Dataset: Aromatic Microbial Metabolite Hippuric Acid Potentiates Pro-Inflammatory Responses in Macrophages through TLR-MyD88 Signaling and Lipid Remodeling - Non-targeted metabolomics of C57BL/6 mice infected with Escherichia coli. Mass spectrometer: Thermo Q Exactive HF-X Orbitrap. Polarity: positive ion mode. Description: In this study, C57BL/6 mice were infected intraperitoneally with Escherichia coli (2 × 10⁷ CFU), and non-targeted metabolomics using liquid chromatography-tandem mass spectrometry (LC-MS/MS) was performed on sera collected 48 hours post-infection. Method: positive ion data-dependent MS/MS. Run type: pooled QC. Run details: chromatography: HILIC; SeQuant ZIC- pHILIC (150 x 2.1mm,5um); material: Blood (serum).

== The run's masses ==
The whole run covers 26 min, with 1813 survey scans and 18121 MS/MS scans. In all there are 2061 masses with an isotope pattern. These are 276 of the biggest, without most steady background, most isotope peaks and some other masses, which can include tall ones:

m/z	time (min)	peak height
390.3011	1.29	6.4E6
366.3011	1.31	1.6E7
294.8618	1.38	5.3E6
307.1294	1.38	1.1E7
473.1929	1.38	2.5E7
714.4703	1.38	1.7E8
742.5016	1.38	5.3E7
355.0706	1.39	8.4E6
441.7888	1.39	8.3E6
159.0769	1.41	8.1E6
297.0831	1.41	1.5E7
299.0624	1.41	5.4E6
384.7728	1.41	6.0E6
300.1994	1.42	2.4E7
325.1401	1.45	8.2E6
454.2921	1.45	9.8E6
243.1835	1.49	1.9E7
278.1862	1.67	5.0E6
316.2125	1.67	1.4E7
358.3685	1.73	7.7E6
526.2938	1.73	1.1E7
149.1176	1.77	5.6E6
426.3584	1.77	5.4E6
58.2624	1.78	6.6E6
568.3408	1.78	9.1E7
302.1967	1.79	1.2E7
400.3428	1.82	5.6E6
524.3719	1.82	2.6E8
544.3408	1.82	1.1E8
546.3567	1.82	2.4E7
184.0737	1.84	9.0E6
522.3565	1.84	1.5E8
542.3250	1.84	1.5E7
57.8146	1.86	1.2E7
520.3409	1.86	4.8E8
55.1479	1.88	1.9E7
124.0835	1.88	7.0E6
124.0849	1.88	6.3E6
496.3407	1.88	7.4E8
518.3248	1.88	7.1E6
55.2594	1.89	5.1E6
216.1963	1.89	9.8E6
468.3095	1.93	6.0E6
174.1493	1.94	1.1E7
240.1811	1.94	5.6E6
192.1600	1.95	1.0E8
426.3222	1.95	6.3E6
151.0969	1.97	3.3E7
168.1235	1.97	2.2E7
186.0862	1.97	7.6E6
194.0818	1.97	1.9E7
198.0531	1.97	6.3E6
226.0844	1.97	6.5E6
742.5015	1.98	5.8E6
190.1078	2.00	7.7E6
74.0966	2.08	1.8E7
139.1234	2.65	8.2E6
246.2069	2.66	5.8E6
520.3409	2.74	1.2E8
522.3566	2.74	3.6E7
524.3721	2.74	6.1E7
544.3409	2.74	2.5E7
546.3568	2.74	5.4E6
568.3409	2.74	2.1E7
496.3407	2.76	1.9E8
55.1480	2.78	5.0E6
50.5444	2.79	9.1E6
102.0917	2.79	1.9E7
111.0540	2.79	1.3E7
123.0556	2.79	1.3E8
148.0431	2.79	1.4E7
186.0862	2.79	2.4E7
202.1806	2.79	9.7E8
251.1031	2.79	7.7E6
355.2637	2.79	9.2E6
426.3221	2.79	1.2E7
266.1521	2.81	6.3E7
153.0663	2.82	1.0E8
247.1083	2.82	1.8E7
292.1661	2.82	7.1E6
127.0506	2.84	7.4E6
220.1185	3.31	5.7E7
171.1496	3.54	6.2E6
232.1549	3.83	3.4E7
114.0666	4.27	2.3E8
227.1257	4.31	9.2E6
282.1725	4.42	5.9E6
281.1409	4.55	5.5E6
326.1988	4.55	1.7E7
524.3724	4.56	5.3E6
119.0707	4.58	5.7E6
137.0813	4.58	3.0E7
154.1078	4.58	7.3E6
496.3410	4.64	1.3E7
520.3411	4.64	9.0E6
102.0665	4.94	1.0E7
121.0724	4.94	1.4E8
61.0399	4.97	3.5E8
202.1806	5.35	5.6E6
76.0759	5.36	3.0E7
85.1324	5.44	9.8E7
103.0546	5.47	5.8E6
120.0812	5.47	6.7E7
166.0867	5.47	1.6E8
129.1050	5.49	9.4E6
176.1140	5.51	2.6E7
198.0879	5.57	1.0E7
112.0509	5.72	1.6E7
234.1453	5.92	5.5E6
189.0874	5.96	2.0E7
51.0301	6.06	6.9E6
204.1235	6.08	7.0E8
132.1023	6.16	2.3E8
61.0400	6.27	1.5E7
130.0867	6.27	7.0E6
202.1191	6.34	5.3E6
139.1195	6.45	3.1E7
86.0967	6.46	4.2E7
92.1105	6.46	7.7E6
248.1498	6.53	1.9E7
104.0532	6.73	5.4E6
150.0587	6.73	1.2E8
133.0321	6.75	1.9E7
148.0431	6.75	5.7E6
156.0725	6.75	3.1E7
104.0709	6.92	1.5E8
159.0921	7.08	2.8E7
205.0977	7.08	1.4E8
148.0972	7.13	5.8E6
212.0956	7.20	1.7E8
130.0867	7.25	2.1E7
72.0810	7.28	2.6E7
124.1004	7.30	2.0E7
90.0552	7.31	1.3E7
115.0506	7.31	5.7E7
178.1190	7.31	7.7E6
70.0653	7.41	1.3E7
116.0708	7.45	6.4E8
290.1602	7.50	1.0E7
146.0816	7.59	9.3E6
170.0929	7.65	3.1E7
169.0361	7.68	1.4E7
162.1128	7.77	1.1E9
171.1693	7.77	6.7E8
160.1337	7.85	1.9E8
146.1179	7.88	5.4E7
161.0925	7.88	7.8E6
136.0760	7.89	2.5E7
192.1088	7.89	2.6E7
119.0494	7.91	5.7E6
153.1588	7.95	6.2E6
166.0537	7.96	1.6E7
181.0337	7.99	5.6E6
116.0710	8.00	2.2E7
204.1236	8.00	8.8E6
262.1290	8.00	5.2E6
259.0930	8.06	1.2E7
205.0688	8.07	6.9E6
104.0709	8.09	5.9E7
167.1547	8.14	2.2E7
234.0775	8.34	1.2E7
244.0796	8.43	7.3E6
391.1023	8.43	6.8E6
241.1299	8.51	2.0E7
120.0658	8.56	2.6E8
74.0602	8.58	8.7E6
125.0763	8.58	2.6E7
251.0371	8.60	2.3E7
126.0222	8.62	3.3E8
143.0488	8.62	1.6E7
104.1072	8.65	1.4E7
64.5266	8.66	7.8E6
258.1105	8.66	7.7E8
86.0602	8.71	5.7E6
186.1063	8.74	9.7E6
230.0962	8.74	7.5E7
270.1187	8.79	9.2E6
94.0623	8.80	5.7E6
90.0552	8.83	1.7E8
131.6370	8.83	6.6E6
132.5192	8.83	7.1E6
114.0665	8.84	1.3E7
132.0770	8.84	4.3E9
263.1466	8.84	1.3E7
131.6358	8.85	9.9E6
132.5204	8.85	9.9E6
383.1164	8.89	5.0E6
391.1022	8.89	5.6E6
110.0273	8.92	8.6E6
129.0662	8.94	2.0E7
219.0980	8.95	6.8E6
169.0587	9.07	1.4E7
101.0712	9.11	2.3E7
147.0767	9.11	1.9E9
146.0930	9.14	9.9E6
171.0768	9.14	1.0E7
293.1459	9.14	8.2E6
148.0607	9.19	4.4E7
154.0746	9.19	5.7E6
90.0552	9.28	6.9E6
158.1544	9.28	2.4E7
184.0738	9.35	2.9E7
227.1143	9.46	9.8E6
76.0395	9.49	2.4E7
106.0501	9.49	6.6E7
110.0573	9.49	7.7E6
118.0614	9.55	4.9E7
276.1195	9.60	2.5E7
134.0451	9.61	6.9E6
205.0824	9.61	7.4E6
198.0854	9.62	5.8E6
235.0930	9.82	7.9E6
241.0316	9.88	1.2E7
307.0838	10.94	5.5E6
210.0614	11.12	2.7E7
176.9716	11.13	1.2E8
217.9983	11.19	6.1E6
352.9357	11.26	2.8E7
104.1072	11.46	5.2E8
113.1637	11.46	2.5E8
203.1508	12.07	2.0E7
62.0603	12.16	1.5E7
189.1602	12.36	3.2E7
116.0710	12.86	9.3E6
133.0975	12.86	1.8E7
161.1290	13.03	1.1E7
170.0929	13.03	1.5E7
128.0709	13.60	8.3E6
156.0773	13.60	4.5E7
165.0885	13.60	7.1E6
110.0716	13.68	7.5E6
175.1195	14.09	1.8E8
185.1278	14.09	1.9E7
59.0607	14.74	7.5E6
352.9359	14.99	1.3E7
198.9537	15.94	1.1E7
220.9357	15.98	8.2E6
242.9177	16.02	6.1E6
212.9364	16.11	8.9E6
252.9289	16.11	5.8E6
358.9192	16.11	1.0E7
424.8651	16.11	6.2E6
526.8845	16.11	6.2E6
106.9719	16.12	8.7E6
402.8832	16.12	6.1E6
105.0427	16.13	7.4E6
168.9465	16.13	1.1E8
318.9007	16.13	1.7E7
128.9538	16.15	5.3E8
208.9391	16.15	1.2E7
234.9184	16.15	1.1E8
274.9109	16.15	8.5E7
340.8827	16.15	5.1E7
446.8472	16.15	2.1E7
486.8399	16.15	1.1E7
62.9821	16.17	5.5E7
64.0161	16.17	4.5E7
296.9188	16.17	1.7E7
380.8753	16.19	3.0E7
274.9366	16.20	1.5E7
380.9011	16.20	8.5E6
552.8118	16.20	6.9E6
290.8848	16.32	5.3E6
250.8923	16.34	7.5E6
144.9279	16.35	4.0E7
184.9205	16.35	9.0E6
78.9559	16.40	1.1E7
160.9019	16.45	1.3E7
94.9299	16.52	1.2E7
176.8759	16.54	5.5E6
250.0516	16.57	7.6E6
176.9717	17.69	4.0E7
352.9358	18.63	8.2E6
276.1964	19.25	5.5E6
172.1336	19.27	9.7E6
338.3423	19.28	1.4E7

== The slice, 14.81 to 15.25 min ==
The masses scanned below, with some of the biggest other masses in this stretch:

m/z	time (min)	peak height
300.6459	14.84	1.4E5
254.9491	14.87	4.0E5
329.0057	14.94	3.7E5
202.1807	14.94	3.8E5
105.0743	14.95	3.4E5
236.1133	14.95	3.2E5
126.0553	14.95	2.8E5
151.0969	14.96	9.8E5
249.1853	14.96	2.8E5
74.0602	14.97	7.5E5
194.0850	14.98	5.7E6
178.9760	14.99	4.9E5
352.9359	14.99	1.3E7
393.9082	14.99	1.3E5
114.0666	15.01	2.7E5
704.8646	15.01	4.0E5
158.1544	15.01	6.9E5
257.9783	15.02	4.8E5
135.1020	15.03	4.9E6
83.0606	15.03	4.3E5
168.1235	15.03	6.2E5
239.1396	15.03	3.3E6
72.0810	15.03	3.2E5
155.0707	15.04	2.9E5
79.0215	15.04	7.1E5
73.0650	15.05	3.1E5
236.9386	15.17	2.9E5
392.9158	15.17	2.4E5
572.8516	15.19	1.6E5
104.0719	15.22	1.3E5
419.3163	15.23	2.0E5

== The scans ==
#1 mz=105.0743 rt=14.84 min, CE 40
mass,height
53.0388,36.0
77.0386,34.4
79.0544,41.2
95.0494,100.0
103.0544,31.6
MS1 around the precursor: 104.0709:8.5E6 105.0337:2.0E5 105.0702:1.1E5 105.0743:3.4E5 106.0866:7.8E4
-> Tentative composition C4H10NO2+. The selected precursor is its M+1 isotope peak. The spectrum may be mixed.

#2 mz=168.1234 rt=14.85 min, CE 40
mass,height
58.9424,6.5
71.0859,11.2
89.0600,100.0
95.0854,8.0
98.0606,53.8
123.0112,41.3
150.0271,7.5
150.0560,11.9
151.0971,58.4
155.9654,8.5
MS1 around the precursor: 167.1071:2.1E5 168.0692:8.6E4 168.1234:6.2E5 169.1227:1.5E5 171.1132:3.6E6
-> The ion is C6H18NO4+.
Annotated peaks: 151.0971 = C6H15O4+; 89.0600 = C4H9O2+; 71.0859 = C5H11+

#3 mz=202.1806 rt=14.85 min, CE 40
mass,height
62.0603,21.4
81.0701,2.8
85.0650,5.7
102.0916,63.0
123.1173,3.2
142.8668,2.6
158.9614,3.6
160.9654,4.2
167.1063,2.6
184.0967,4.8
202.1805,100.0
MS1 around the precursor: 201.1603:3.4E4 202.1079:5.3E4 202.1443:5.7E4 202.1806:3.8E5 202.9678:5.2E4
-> [M+H]+ of C11H23NO2; a weak lead is 4-Hydroxy-1-(2-hydroxyethyl)-2,2,6,6-tetramethylpiperidine, CC1(C)CC(O)CC(C)(C)N1CCO or something close to it. Class: Piperidines.
Annotated peaks: 202.1805 = C11H24NO2+ precursor; 123.1173 = C9H15+; 102.0916 = C5H12NO+; 85.0650 = C5H9O+; 81.0701 = C6H9+; 62.0603 = C2H8NO+
Possible structures for C11H23NO2 [M+H]+ (probability): 0.38 4-Hydroxy-1-(2-hydroxyethyl)-2,2,6,6-tetramethylpiperidine, CC1(C)CC(O)CC(C)(C)N1CCO; 0.04 1-(2-hydroxyethyl)-2,2,5,6-tetramethylpiperidin-4-ol, CC1C(O)CC(C)(C)N(CCO)C1C; 0.04 1-(2-hydroxyethyl)-2,2,5,5-tetramethylpiperidin-4-ol, CC1(C)CN(CCO)C(C)(C)CC1O; 0.54 none of these

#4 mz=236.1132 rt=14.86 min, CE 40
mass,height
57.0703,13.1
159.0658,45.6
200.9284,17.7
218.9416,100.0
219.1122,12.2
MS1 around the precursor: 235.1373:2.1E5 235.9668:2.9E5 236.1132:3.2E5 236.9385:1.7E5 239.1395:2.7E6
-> The ion is C9H18NO6+.

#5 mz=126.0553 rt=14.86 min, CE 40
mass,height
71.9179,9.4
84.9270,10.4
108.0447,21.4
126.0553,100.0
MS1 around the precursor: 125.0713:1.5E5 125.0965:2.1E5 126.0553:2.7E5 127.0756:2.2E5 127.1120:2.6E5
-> The ion is C6H8NO2+.
Annotated peaks: 126.0553 = C6H8NO2+ precursor; 108.0447 = C6H6NO+
Possible structures for C6H7NO2 [M+H]+ (probability): 0.14 3-Hydroxypyridine-2-methanol, OCc1ncccc1O; 0.04 6-(hydroxymethyl)pyridin-3-ol, OCc1ccc(O)cn1; 0.82 none of these

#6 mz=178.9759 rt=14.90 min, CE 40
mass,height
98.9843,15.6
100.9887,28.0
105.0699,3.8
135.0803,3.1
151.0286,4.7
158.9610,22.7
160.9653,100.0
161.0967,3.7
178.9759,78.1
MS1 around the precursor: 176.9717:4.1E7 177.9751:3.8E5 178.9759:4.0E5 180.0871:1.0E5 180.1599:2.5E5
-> Reads as inorganic or metal-containing ion.

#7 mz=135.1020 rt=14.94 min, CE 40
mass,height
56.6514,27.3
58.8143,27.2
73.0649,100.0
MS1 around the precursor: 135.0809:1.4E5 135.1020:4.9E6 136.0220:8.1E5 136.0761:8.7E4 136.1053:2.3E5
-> Likely formula C6H14O3 ([M+H]+, ion C6H15O3+). A better scan would help confirm this.
Annotated peaks: 73.0649 = C4H9O+
Possible structures for C6H14O3 [M+H]+ (probability): 0.31 2-(2-Ethoxyethoxy)ethanol, CCOCCOCCO; 0.03 4-(2-hydroxyethoxy)butan-1-ol, OCCCCOCCO; 0.66 none of these

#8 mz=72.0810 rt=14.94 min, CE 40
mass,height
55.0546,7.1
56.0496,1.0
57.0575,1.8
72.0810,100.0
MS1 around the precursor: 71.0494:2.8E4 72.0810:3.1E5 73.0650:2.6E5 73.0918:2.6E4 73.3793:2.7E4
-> Tentative composition C4H10N+. Possibly formed in the source.
Annotated peaks: 72.0810 = C4H10N+ precursor; 56.0496 = C3H6N+; 55.0546 = C4H7+

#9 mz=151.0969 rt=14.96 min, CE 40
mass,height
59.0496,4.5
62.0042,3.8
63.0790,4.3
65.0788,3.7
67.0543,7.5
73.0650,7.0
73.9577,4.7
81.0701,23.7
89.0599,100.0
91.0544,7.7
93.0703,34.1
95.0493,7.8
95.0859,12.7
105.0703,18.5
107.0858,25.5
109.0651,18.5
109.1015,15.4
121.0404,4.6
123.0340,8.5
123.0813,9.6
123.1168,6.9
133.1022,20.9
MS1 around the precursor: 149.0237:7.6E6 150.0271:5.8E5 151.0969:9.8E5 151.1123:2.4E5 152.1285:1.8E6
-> [M+H]+ of C6H14O4; a weak lead is Triethylene glycol, OCCOCCOCCO or something close to it.

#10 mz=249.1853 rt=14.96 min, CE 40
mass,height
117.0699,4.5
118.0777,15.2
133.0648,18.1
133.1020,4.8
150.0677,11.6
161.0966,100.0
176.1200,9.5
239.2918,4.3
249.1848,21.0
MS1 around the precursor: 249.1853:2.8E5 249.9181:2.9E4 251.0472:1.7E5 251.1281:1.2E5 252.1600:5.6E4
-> The ion is C16H25O2+. Class: Organooxygen compounds.
Annotated peaks: 249.1848 = C16H25O2+ precursor; 161.0966 = C11H13O+; 150.0677 = C9H10O2+•; 133.1020 = C10H13+; 133.0648 = C9H9O+; 118.0777 = C9H10+•; 117.0699 = C9H9+

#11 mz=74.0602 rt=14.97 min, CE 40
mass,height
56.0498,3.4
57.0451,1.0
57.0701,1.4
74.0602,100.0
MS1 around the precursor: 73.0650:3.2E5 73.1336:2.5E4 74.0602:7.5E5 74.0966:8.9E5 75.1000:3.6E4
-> Likely formula C3H7NO ([M+H]+, ion C3H8NO+). The spectrum may be mixed.
Annotated peaks: 74.0602 = C3H8NO+ precursor; 56.0498 = C3H6N+
Possible structures for C3H7NO [M+H]+ (probability): 0.13 Dimethylformamide, CN(C)C=O; 0.07 N-Methylacetamide, CNC(C)=O; 0.06 Aminoacetone, CC(=O)CN; 0.05 Acetone oxime, CC(C)=NO; 0.05 Oxazolidine, C1COCN1; 0.64 none of these

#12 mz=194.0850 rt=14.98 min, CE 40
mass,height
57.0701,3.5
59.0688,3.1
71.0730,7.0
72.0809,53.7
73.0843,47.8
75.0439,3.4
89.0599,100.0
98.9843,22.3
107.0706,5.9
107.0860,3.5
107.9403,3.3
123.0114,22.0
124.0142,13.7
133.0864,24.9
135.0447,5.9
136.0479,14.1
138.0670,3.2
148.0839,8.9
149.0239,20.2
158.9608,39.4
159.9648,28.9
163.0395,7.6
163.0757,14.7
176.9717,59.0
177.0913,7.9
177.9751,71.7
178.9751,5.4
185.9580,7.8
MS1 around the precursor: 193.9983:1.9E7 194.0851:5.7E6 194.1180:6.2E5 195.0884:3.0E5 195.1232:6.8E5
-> The ion is C7H16NO3S+. Another ion of the same compound would help confirm this. Some main peaks are unassigned, so the spectrum may be mixed. The spectrum may be mixed.

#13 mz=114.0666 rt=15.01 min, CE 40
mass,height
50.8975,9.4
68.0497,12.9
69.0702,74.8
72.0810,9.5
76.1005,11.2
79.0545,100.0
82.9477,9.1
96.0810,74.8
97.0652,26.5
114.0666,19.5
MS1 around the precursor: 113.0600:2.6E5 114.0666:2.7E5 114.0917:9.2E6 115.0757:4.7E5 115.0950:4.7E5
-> The ion is C4H8N3O+. A better scan would help confirm this. The spectrum may be mixed.

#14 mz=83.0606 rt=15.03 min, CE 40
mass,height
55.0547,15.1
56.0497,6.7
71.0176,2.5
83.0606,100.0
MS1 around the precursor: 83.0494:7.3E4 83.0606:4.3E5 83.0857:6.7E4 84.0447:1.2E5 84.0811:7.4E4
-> Likely formula C4H6N2 ([M+H]+, ion C4H7N2+).

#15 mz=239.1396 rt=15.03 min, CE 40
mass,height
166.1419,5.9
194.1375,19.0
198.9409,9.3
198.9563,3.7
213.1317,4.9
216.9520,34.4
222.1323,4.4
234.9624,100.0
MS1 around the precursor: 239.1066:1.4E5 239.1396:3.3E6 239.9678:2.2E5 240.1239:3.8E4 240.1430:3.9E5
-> Tentative composition C12H19N2O3+. The call may need more than this one scan. Some main peaks are unassigned, so the spectrum may be mixed.

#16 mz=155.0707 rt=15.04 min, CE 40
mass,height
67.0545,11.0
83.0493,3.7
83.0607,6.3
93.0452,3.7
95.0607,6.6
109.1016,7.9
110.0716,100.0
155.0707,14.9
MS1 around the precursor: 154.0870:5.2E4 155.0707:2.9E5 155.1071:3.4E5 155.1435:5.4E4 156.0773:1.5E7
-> Fragments with one fitting formula: 110.0716 C5H8N3+, 95.0607 C5H7N2+, 83.0607 C4H7N2+, 67.0545 C5H7+. No confident formula. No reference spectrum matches. The spectrum may be mixed.

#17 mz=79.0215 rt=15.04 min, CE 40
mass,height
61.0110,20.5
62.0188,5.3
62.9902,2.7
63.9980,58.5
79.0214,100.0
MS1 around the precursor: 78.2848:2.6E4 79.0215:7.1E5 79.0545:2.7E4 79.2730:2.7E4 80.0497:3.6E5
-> [M+H]+ of C2H6OS; probably Dimethyl sulfoxide, C[S+](C)[O-] or a near isomer.
Annotated peaks: 79.0214 = C2H7OS+ precursor; 62.9902 = CH3OS+; 61.0110 = C2H5S+
Possible structures for C2H6OS [M+H]+ (probability): 0.45 Dimethyl sulfoxide, C[S+](C)[O-]; 0.55 none of these

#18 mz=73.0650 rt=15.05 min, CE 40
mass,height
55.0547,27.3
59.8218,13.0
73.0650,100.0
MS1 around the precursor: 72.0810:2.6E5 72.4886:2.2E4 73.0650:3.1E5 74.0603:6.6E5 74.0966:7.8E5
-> The ion is C4H9O+. Another ion of the same compound would help confirm this.
Annotated peaks: 73.0650 = C4H9O+ precursor; 55.0547 = C4H7+

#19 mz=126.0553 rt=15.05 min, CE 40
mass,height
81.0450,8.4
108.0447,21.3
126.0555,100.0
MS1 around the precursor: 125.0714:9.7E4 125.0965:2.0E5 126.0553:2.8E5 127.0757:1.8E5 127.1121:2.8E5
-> The ion is C6H8NO2+. A better scan would help confirm this.
Annotated peaks: 126.0555 = C6H8NO2+ precursor; 108.0447 = C6H6NO+

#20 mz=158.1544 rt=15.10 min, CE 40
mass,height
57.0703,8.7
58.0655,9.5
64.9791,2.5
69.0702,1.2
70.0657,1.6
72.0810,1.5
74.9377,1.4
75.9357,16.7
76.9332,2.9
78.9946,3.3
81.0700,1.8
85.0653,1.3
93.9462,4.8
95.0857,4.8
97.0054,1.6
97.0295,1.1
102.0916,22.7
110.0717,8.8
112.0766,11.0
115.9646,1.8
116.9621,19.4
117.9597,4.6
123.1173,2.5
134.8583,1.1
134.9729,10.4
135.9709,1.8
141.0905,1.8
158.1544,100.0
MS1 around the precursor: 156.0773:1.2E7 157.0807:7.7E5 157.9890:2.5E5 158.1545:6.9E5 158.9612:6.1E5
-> Tentative composition C9H20NO+.

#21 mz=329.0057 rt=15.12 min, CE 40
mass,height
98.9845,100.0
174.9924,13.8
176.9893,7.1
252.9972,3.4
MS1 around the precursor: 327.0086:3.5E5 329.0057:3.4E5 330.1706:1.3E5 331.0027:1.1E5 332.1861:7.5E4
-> Tentative composition C9H19Cl3O4P+. Class: Organic phosphoric acids and derivatives. The selected precursor is its M+2 isotope peak.

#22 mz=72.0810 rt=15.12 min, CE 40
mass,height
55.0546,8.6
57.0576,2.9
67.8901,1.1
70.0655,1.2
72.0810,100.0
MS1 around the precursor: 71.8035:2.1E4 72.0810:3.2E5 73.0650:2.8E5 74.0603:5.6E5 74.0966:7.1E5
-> Likely formula C4H9N ([M+H]+, ion C4H10N+).
Annotated peaks: 72.0810 = C4H10N+ precursor; 55.0546 = C4H7+
Possible structures for C4H9N [M+H]+ (probability): 0.20 Pyrrolidine, C1CCNC1; 0.04 N-methylprop-2-en-1-amine, C=CCNC; 0.76 none of these

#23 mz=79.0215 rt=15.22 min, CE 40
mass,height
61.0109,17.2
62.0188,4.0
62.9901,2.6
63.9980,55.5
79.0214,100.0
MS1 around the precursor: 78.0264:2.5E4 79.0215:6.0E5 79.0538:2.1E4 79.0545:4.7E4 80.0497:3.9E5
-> [M+H]+ of C2H6OS; probably Dimethyl sulfoxide, C[S+](C)[O-] or a near isomer.
Annotated peaks: 79.0214 = C2H7OS+ precursor; 62.9901 = CH3OS+; 61.0109 = C2H5S+
Possible structures for C2H6OS [M+H]+ (probability): 0.45 Dimethyl sulfoxide, C[S+](C)[O-]; 0.55 none of these

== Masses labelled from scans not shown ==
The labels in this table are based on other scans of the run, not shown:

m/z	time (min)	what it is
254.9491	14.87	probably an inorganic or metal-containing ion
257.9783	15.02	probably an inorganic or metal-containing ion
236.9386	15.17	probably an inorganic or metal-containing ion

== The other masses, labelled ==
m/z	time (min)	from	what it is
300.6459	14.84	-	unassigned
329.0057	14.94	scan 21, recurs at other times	perhaps an isotope peak of C9H19Cl3O4P+ (perhaps background, or a peak's tail)
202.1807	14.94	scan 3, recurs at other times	tentatively 4-Hydroxy-1-(2-hydroxyethyl)-2,2,6,6-tetramethylpiperidine or an isomer, C11H23NO2 [M+H]+, usually a lab contaminant (perhaps background, or a peak's tail)
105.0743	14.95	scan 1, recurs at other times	perhaps an isotope peak of C4H10NO2+ (perhaps background, or a peak's tail)
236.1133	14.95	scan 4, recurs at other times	probably C9H18NO6+ (perhaps background, or a peak's tail)
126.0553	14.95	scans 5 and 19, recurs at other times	C6H8NO2+ (perhaps background, or a peak's tail)
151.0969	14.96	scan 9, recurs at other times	tentatively Triethylene glycol or an isomer, C6H14O4 [M+H]+, usually a lab contaminant (perhaps background, or a peak's tail)
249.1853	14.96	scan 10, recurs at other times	C16H25O2+ (perhaps background, or a peak's tail)
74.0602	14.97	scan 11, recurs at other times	probably C3H7NO [M+H]+ (the spectrum may be mixed) (perhaps background, or a peak's tail)
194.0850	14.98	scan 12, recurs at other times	probably C7H16NO3S+ (the spectrum may be mixed) (perhaps background, or a peak's tail)
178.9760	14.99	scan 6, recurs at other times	probably an inorganic or metal-containing ion (perhaps background, or a peak's tail)
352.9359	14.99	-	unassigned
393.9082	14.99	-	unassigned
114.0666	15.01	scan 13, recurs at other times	probably C4H8N3O+ (the spectrum may be mixed) (perhaps background, or a peak's tail)
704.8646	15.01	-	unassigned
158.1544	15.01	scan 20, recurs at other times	tentatively C9H20NO+ (perhaps background, or a peak's tail)
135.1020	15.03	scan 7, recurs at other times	probably C6H14O3 [M+H]+ (perhaps background, or a peak's tail)
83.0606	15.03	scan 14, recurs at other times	probably C4H6N2 [M+H]+ (perhaps background, or a peak's tail)
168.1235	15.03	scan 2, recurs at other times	C6H18NO4+ (perhaps background, or a peak's tail)
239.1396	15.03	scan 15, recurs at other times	tentatively C12H19N2O3+ (the spectrum may be mixed) (perhaps background, or a peak's tail)
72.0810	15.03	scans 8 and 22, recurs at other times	probably C4H9N [M+H]+ (perhaps background, or a peak's tail)
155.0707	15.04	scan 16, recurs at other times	unassigned (perhaps background, or a peak's tail)
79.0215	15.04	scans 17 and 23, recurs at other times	likely Dimethyl sulfoxide or an isomer, C2H6OS [M+H]+, usually a lab contaminant (perhaps background, or a peak's tail)
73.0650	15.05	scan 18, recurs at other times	probably C4H9O+ (perhaps background, or a peak's tail)
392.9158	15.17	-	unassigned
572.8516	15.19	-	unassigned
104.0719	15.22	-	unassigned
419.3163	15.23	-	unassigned